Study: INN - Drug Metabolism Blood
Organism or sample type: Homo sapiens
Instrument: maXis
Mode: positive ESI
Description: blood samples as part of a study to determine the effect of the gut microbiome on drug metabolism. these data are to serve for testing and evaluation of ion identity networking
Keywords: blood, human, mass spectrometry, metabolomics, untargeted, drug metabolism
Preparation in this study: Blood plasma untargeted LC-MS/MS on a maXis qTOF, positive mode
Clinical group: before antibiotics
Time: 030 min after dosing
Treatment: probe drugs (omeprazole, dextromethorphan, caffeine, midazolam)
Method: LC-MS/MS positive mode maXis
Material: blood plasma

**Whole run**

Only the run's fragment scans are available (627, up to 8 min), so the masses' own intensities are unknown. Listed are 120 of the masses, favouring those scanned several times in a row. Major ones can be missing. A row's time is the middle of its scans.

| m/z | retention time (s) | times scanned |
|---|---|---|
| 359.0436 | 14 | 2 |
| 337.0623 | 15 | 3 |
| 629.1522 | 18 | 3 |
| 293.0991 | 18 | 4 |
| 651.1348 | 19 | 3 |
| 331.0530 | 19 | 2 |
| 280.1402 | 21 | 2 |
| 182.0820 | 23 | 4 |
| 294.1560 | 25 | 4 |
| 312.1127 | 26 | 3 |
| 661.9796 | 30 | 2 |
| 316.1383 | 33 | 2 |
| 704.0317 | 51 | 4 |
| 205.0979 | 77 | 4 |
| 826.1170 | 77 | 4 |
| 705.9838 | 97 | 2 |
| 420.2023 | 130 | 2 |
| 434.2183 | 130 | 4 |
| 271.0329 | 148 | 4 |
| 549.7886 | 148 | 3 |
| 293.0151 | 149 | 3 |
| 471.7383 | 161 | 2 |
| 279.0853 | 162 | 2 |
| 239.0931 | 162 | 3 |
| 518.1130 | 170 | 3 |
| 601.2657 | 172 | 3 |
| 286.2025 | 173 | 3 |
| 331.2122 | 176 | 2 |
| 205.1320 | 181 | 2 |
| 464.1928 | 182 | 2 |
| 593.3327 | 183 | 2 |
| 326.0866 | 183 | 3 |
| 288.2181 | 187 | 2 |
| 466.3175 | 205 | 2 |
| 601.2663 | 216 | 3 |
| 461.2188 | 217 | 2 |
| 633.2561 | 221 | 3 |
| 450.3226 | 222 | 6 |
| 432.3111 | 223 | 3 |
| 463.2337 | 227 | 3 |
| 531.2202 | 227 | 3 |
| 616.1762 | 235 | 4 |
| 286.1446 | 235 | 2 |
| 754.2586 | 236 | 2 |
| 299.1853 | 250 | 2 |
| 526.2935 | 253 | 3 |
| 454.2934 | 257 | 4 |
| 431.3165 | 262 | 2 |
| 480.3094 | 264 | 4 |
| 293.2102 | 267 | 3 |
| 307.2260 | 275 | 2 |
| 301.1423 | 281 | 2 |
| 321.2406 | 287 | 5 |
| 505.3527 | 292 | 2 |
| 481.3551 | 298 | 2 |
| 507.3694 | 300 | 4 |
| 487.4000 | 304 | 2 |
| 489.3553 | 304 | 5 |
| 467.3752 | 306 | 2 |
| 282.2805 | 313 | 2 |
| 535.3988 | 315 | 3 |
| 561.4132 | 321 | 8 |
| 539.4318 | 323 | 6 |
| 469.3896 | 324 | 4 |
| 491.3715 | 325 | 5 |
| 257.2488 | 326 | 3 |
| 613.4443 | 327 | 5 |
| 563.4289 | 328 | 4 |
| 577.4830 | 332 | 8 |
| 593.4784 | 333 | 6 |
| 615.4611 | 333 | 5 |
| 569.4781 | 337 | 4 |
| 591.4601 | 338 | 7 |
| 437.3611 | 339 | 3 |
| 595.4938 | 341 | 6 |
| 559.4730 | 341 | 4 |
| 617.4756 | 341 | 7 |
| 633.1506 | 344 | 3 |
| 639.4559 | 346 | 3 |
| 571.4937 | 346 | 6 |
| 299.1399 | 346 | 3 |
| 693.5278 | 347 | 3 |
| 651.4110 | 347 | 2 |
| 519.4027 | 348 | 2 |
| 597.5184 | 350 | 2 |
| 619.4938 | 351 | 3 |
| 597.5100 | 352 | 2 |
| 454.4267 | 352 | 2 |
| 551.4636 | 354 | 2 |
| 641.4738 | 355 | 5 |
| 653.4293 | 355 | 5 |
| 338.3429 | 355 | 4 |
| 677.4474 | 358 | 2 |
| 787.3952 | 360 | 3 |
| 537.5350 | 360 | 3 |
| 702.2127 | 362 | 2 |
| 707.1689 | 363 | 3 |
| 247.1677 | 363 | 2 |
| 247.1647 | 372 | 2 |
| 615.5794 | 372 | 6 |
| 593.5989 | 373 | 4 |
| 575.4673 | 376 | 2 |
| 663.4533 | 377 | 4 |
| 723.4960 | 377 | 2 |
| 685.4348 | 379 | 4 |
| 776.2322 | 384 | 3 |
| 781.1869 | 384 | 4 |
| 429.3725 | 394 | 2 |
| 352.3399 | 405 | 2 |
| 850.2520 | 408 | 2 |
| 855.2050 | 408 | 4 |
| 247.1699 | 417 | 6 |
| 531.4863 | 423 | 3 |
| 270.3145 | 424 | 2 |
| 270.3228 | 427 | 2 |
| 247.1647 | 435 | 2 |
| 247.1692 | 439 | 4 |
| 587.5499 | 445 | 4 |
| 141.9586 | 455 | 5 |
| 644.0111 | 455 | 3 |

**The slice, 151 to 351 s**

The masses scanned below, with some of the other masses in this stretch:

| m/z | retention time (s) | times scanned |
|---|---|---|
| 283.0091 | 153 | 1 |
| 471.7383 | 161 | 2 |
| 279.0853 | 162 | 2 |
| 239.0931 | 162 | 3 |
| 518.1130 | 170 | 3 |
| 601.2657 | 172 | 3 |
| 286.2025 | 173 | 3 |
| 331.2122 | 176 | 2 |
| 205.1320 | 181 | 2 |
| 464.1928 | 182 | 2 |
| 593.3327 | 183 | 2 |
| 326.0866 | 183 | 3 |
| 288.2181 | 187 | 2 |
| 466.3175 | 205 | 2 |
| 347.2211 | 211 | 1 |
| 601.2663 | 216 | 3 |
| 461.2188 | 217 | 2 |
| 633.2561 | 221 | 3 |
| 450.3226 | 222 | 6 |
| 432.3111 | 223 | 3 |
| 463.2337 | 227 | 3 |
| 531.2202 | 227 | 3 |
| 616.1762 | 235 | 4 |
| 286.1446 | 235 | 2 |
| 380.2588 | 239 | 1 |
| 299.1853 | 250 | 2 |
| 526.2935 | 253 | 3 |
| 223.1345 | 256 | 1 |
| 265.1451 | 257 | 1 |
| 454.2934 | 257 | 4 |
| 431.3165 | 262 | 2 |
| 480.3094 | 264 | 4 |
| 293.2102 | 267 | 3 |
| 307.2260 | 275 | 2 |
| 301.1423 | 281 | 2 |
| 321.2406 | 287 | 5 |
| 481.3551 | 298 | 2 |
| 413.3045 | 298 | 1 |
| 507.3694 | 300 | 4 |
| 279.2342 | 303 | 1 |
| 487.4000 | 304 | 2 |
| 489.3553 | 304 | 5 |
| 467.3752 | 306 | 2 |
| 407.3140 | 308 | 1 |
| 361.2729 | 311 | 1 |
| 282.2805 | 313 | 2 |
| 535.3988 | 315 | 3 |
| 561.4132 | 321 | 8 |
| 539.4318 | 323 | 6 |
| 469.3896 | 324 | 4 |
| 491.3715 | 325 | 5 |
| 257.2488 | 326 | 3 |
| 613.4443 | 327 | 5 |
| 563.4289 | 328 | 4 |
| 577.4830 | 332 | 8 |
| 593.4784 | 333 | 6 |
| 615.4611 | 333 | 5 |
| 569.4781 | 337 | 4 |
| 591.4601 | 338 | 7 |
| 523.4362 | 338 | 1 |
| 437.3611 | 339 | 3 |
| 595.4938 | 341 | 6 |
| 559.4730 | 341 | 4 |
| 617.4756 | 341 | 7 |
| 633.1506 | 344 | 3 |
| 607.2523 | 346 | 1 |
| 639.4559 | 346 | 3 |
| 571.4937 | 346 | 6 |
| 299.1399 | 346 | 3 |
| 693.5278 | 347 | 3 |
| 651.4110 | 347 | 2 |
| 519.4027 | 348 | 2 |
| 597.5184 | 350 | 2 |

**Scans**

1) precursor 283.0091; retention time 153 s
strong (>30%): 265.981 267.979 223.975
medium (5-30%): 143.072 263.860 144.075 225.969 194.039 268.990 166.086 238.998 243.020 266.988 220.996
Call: C11H12BrN2O2+; most likely C11H11BrN2O2 as [M+H]+. No structure assigned. Much of the strong signal is not assigned to this ion.

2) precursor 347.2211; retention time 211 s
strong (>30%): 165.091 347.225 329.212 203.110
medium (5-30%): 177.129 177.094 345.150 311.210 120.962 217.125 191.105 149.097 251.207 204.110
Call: C21H31O4+; most likely C21H30O4 as [M+H]+. No structure assigned. (p = 0.82).
Assigned peaks: 149.097: C10H13O+ (loss of C11H18O3); 165.091: C10H13O2+ (loss of C11H18O2); 177.129: C12H17O+ (loss of C9H14O3); 191.105: C12H15O2+ (loss of C9H16O2); 217.125: C14H17O2+ (loss of C7H14O2); 329.212: C21H29O3+ (loss of H2O); 347.225: C21H31O4+ precursor

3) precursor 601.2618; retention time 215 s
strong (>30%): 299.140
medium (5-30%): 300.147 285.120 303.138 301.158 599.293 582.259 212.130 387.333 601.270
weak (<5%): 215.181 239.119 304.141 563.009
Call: C33H37N4O7+; most likely C33H36N4O7 as [M+H]+. No structure assigned. (p = 0.90). Likely class: Tetrapyrroles and derivatives.
Assigned peaks: 212.130: C11H18NO3+; 285.120: C11H17N4O5+; 303.138: C21H19O2+; 601.270: C33H37N4O7+ precursor

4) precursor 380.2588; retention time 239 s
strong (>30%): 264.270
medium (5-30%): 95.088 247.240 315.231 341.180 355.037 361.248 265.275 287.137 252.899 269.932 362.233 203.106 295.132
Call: Composition C18H39NO5P+; not identified further. Much of the strong signal is not assigned to this ion.

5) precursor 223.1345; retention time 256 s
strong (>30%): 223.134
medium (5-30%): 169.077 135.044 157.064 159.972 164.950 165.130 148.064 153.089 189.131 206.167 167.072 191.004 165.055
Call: Ion formula probably C13H19O3+. May be an in-source fragment.

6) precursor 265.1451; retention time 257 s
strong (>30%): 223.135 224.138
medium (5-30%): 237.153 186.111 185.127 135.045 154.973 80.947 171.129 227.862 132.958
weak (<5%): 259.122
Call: Composition C15H21O4+; not identified further. A better scan would help confirm this. (p = 0.98).
Assigned peaks: 135.045: C8H7O2+ (loss of C7H14O2); 223.135: C13H19O3+ (loss of C2H2O)

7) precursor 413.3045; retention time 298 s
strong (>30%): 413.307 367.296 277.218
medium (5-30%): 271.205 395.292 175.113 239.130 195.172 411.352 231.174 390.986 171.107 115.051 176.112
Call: Ion formula probably C27H41O3+.

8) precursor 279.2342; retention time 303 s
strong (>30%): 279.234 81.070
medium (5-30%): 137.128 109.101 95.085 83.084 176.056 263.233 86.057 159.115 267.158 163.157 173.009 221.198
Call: Ion formula probably C18H31O2+.

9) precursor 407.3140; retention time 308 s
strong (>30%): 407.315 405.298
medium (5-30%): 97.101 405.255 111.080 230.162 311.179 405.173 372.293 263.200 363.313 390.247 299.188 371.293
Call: Losses from the precursor: 2 H2O to 371.293. Fragments with one fitting formula: 97.101 C7H13+.

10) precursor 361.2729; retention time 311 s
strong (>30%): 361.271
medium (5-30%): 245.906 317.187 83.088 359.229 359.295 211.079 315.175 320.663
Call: Ion formula probably C23H37O3+. May be an in-source fragment.

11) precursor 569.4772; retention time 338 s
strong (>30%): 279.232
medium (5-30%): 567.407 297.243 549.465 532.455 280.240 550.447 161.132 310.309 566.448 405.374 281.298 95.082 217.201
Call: Ion formula probably C34H65O6+. A better scan would help confirm this. (p = 0.70).
Assigned peaks: 161.132: C12H17+; 279.232: C18H31O2+; 297.243: C18H33O3+; 405.374: C27H49O2+ (loss of C7H16O4)

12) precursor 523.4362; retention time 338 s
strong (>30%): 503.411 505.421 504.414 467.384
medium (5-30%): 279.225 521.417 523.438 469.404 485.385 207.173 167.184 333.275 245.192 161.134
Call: Ion formula probably C32H59O5+. This ion alone may not settle the call.

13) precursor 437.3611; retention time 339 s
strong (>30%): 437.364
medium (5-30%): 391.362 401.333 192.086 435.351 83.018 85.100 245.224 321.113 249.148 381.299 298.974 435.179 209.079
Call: Ion formula probably C27H49O4+. A better scan would help confirm this.

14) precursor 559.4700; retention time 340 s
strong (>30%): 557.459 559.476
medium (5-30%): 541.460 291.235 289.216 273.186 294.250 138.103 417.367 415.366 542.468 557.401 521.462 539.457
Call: Ion formula probably C36H63O4+. A better scan would help confirm this.

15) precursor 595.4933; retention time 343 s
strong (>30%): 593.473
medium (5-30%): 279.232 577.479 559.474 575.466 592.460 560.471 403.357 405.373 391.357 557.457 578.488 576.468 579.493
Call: Ion formula probably C36H67O6+.

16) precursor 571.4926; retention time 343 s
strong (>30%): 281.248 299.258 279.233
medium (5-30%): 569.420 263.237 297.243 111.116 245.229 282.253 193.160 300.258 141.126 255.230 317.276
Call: C34H67O6+; most likely C34H66O6 as [M+H]+. No structure assigned. (p = 0.78).
Assigned peaks: 111.116: C8H15+; 141.126: C9H17O+; 193.160: C13H21O+; 245.229: C18H29+; 255.230: C16H31O2+; 263.237: C18H31O+; 279.233: C18H31O2+; 281.248: C18H33O2+; 297.243: C18H33O3+; 299.258: C18H35O3+

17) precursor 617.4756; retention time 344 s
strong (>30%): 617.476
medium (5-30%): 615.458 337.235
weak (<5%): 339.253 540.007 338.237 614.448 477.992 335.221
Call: C36H66NaO6+; most likely C36H66O6 as [M+Na]+. No structure assigned.

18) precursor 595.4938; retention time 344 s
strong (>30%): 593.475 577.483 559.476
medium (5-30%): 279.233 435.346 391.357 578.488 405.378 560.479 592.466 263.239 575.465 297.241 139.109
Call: Elutes with scan 17, and together they fit one molecule, C36H66O6, as [M+Na]+ there and [M+H]+ here. That would make the ion C36H67O6+.
Assigned peaks: 263.239: C18H31O+; 279.233: C18H31O2+; 297.241: C18H33O3+; 391.357: C26H47O2+; 435.346: C27H47O4+ (loss of C9H20O2); 559.476: C36H63O4+ (loss of 2 H2O); 577.483: C36H65O5+ (loss of H2O)

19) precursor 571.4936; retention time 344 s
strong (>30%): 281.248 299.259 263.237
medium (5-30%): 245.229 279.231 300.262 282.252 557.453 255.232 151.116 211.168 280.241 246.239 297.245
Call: Ion formula probably C34H67O6+. (p = 0.83).
Assigned peaks: 211.168: C13H23O2+; 245.229: C18H29+; 255.232: C16H31O2+; 263.237: C18H31O+; 279.231: C18H31O2+; 281.248: C18H33O2+; 297.245: C18H33O3+; 299.259: C18H35O3+

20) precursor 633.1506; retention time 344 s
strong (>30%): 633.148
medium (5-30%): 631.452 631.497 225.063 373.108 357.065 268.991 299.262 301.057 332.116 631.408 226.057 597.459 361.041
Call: Ion formula probably C27H30NaO16+. This ion alone may not settle the call. (p = 0.72).
Assigned peaks: 225.063: C7H13O8+; 301.057: C12H13O9+; 633.148: C27H30NaO16+ precursor

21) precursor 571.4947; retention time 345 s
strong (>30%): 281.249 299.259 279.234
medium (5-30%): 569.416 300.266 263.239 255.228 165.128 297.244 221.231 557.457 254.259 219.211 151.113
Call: Ion formula probably C34H67O6+. (p = 0.59).
Assigned peaks: 151.113: C10H15O+; 165.128: C11H17O+; 219.211: C16H27+; 263.239: C18H31O+; 279.234: C18H31O2+; 281.249: C18H33O2+; 297.244: C18H33O3+; 299.259: C18H35O3+

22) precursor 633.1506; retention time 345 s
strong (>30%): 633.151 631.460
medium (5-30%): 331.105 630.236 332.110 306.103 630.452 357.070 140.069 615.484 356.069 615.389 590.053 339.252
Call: Ion formula probably C27H30NaO16+. This ion alone may not settle the call.

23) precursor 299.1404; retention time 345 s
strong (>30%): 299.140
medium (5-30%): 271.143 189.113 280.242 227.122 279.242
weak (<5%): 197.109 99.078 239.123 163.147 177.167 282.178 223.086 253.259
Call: Composition C17H19N2O3+; not identified further. A better scan would help confirm this.

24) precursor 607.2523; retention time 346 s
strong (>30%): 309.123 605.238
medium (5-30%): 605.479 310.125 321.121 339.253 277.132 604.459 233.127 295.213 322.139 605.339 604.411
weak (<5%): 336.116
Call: Ion formula probably C33H36N4NaO6+. (p = 0.68) Likely class: Tetrapyrroles and derivatives.

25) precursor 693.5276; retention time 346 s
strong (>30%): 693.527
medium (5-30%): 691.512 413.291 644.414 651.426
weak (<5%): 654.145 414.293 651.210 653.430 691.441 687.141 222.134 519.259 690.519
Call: Unknown.

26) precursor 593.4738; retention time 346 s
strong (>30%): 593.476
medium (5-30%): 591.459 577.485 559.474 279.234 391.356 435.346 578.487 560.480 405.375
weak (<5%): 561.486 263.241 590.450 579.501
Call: Composition C36H65O6+; not identified further. A better scan would help confirm this.

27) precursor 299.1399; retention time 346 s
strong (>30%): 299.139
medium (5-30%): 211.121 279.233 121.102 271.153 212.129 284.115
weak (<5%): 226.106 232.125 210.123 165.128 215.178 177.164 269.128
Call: Ion formula probably C17H19N2O3+. A better scan would help confirm this.

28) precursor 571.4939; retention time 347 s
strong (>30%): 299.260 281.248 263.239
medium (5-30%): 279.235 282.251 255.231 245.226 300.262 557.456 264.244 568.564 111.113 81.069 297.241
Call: C34H67O6+; most likely C34H66O6 as [M+H]+. No structure assigned. (p = 0.79).
Assigned peaks: 81.069: C6H9+; 245.226: C18H29+; 255.231: C16H31O2+; 263.239: C18H31O+; 279.235: C18H31O2+; 281.248: C18H33O2+; 297.241: C18H33O3+; 299.260: C18H35O3+

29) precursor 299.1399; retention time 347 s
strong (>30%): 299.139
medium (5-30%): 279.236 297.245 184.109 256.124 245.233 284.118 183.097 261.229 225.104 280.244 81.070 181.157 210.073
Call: Ion formula probably C17H19N2O3+. A better scan would help confirm this.

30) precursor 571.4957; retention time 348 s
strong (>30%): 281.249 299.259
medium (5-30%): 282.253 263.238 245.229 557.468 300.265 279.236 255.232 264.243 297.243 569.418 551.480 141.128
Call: C34H67O6+; most likely C34H66O6 as [M+H]+. No structure assigned. (p = 0.78).
Assigned peaks: 141.128: C9H17O+; 255.232: C16H31O2+; 263.238: C18H31O+; 281.249: C18H33O2+; 297.243: C18H33O3+; 299.259: C18H35O3+

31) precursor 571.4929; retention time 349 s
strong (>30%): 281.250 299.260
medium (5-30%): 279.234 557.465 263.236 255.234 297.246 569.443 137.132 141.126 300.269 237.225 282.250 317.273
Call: Ion formula probably C34H67O6+. (p = 0.75).
Assigned peaks: 137.132: C10H17+; 141.126: C9H17O+; 255.234: C16H31O2+; 263.236: C18H31O+; 279.234: C18H31O2+; 281.250: C18H33O2+; 297.246: C18H33O3+; 299.260: C18H35O3+
Candidates for C34H66O6 [M+H]+, with the chance of each: 2-(16-hydroxyhexadecanoyloxy)ethyl 16-hydroxyhexadecanoate, O=C(CCCCCCCCCCCCCCCO)OCCOC(=O)CCCCCCCCCCCCCCCO: 0.08; 1-(16-hydroxyhexadecanoyloxy)ethyl 16-hydroxyhexadecanoate, CC(OC(=O)CCCCCCCCCCCCCCCO)OC(=O)CCCCCCCCCCCCCCCO: 0.05; something else: 0.87

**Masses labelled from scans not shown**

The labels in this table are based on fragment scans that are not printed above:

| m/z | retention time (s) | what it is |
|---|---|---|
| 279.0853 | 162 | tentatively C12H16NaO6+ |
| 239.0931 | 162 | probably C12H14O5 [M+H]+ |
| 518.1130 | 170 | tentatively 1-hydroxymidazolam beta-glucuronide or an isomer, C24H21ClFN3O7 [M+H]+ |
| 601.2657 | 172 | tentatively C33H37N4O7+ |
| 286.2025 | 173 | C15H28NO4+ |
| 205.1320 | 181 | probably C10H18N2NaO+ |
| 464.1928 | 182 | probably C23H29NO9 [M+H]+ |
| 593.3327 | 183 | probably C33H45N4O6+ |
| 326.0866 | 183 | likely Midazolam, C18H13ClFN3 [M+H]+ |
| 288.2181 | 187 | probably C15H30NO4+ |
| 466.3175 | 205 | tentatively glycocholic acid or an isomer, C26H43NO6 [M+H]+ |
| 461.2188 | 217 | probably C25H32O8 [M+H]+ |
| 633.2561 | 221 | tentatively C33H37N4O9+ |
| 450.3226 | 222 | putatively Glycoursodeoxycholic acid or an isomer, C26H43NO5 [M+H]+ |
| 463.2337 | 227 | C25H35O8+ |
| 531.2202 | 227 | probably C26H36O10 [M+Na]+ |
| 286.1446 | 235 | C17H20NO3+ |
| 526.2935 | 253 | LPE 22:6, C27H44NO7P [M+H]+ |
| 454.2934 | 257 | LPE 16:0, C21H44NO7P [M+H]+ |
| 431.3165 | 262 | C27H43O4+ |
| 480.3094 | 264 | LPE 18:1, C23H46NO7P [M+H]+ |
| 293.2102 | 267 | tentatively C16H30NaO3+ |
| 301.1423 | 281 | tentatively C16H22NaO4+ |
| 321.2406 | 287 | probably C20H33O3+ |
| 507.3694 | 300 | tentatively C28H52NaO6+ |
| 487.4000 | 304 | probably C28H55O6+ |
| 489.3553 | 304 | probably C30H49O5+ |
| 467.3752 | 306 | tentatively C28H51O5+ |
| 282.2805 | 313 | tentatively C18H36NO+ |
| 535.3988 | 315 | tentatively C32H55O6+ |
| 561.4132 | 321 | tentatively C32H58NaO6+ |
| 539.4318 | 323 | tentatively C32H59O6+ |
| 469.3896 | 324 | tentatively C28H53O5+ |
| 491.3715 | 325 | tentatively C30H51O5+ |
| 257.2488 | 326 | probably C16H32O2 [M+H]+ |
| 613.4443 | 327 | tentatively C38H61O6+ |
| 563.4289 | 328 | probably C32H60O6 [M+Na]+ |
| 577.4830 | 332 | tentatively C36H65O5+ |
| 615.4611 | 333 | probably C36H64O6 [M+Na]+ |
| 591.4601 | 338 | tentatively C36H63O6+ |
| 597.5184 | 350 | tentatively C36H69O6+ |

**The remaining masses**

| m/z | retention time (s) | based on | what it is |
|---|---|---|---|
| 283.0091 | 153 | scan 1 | probably C11H11BrN2O2 [M+H]+ (the spectrum may be mixed) |
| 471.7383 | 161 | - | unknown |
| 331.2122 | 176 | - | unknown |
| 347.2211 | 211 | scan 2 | probably C21H30O4 [M+H]+ |
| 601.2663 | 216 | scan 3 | probably C33H36N4O7 [M+H]+ |
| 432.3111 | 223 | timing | probably [M+H-H2O]+ of the molecule that gives 450.3226 (putatively Glycoursodeoxycholic acid or an isomer) |
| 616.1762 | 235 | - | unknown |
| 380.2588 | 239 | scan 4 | probably C18H39NO5P+ (the spectrum may be mixed) |
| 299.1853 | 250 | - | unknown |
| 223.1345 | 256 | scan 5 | tentatively C13H19O3+ |
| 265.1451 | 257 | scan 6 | probably C15H21O4+ |
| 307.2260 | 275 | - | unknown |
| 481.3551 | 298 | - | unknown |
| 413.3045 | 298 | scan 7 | tentatively C27H41O3+ |
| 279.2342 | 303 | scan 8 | tentatively C18H31O2+ |
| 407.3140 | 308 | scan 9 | unknown |
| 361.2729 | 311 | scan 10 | tentatively C23H37O3+ |
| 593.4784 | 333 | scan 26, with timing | probably [M+H]+ of the molecule that gives 615.4611 (C36H64O6) |
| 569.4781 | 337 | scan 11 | tentatively C34H65O6+ |
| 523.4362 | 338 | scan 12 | tentatively C32H59O5+ |
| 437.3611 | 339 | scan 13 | tentatively C27H49O4+ |
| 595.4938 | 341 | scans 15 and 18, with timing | probably [M+H]+ of the molecule that gives 617.4756 (C36H66O6) |
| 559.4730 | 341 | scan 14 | tentatively C36H63O4+ |
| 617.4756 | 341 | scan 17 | probably C36H66O6 [M+Na]+ |
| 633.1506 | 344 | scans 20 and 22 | tentatively C27H30NaO16+ |
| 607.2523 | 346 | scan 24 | tentatively C33H36N4NaO6+ |
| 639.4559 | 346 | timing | probably [M+2Na-H]+ of the molecule that gives 617.4756 (C36H66O6) |
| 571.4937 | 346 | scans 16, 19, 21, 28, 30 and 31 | probably C34H66O6 [M+H]+ |
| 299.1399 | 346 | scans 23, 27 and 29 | probably C17H19N2O3+ |
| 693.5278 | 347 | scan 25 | unknown |
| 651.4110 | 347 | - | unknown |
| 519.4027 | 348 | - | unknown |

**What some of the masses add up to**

- At 222 s, 2 masses probably come from one molecule, putatively Glycoursodeoxycholic acid or an isomer (C26H43NO5): 450.3226 [M+H]+ and 432.3111 [M+H-H2O]+.
- At 333 s, 2 masses probably come from one molecule, C36H64O6: 615.4611 [M+Na]+ and 593.4784 [M+H]+.
- At 341 s, 3 masses probably come from one molecule, C36H66O6: 617.4756 [M+Na]+, 595.4938 [M+H]+ and 639.4559 [M+2Na-H]+.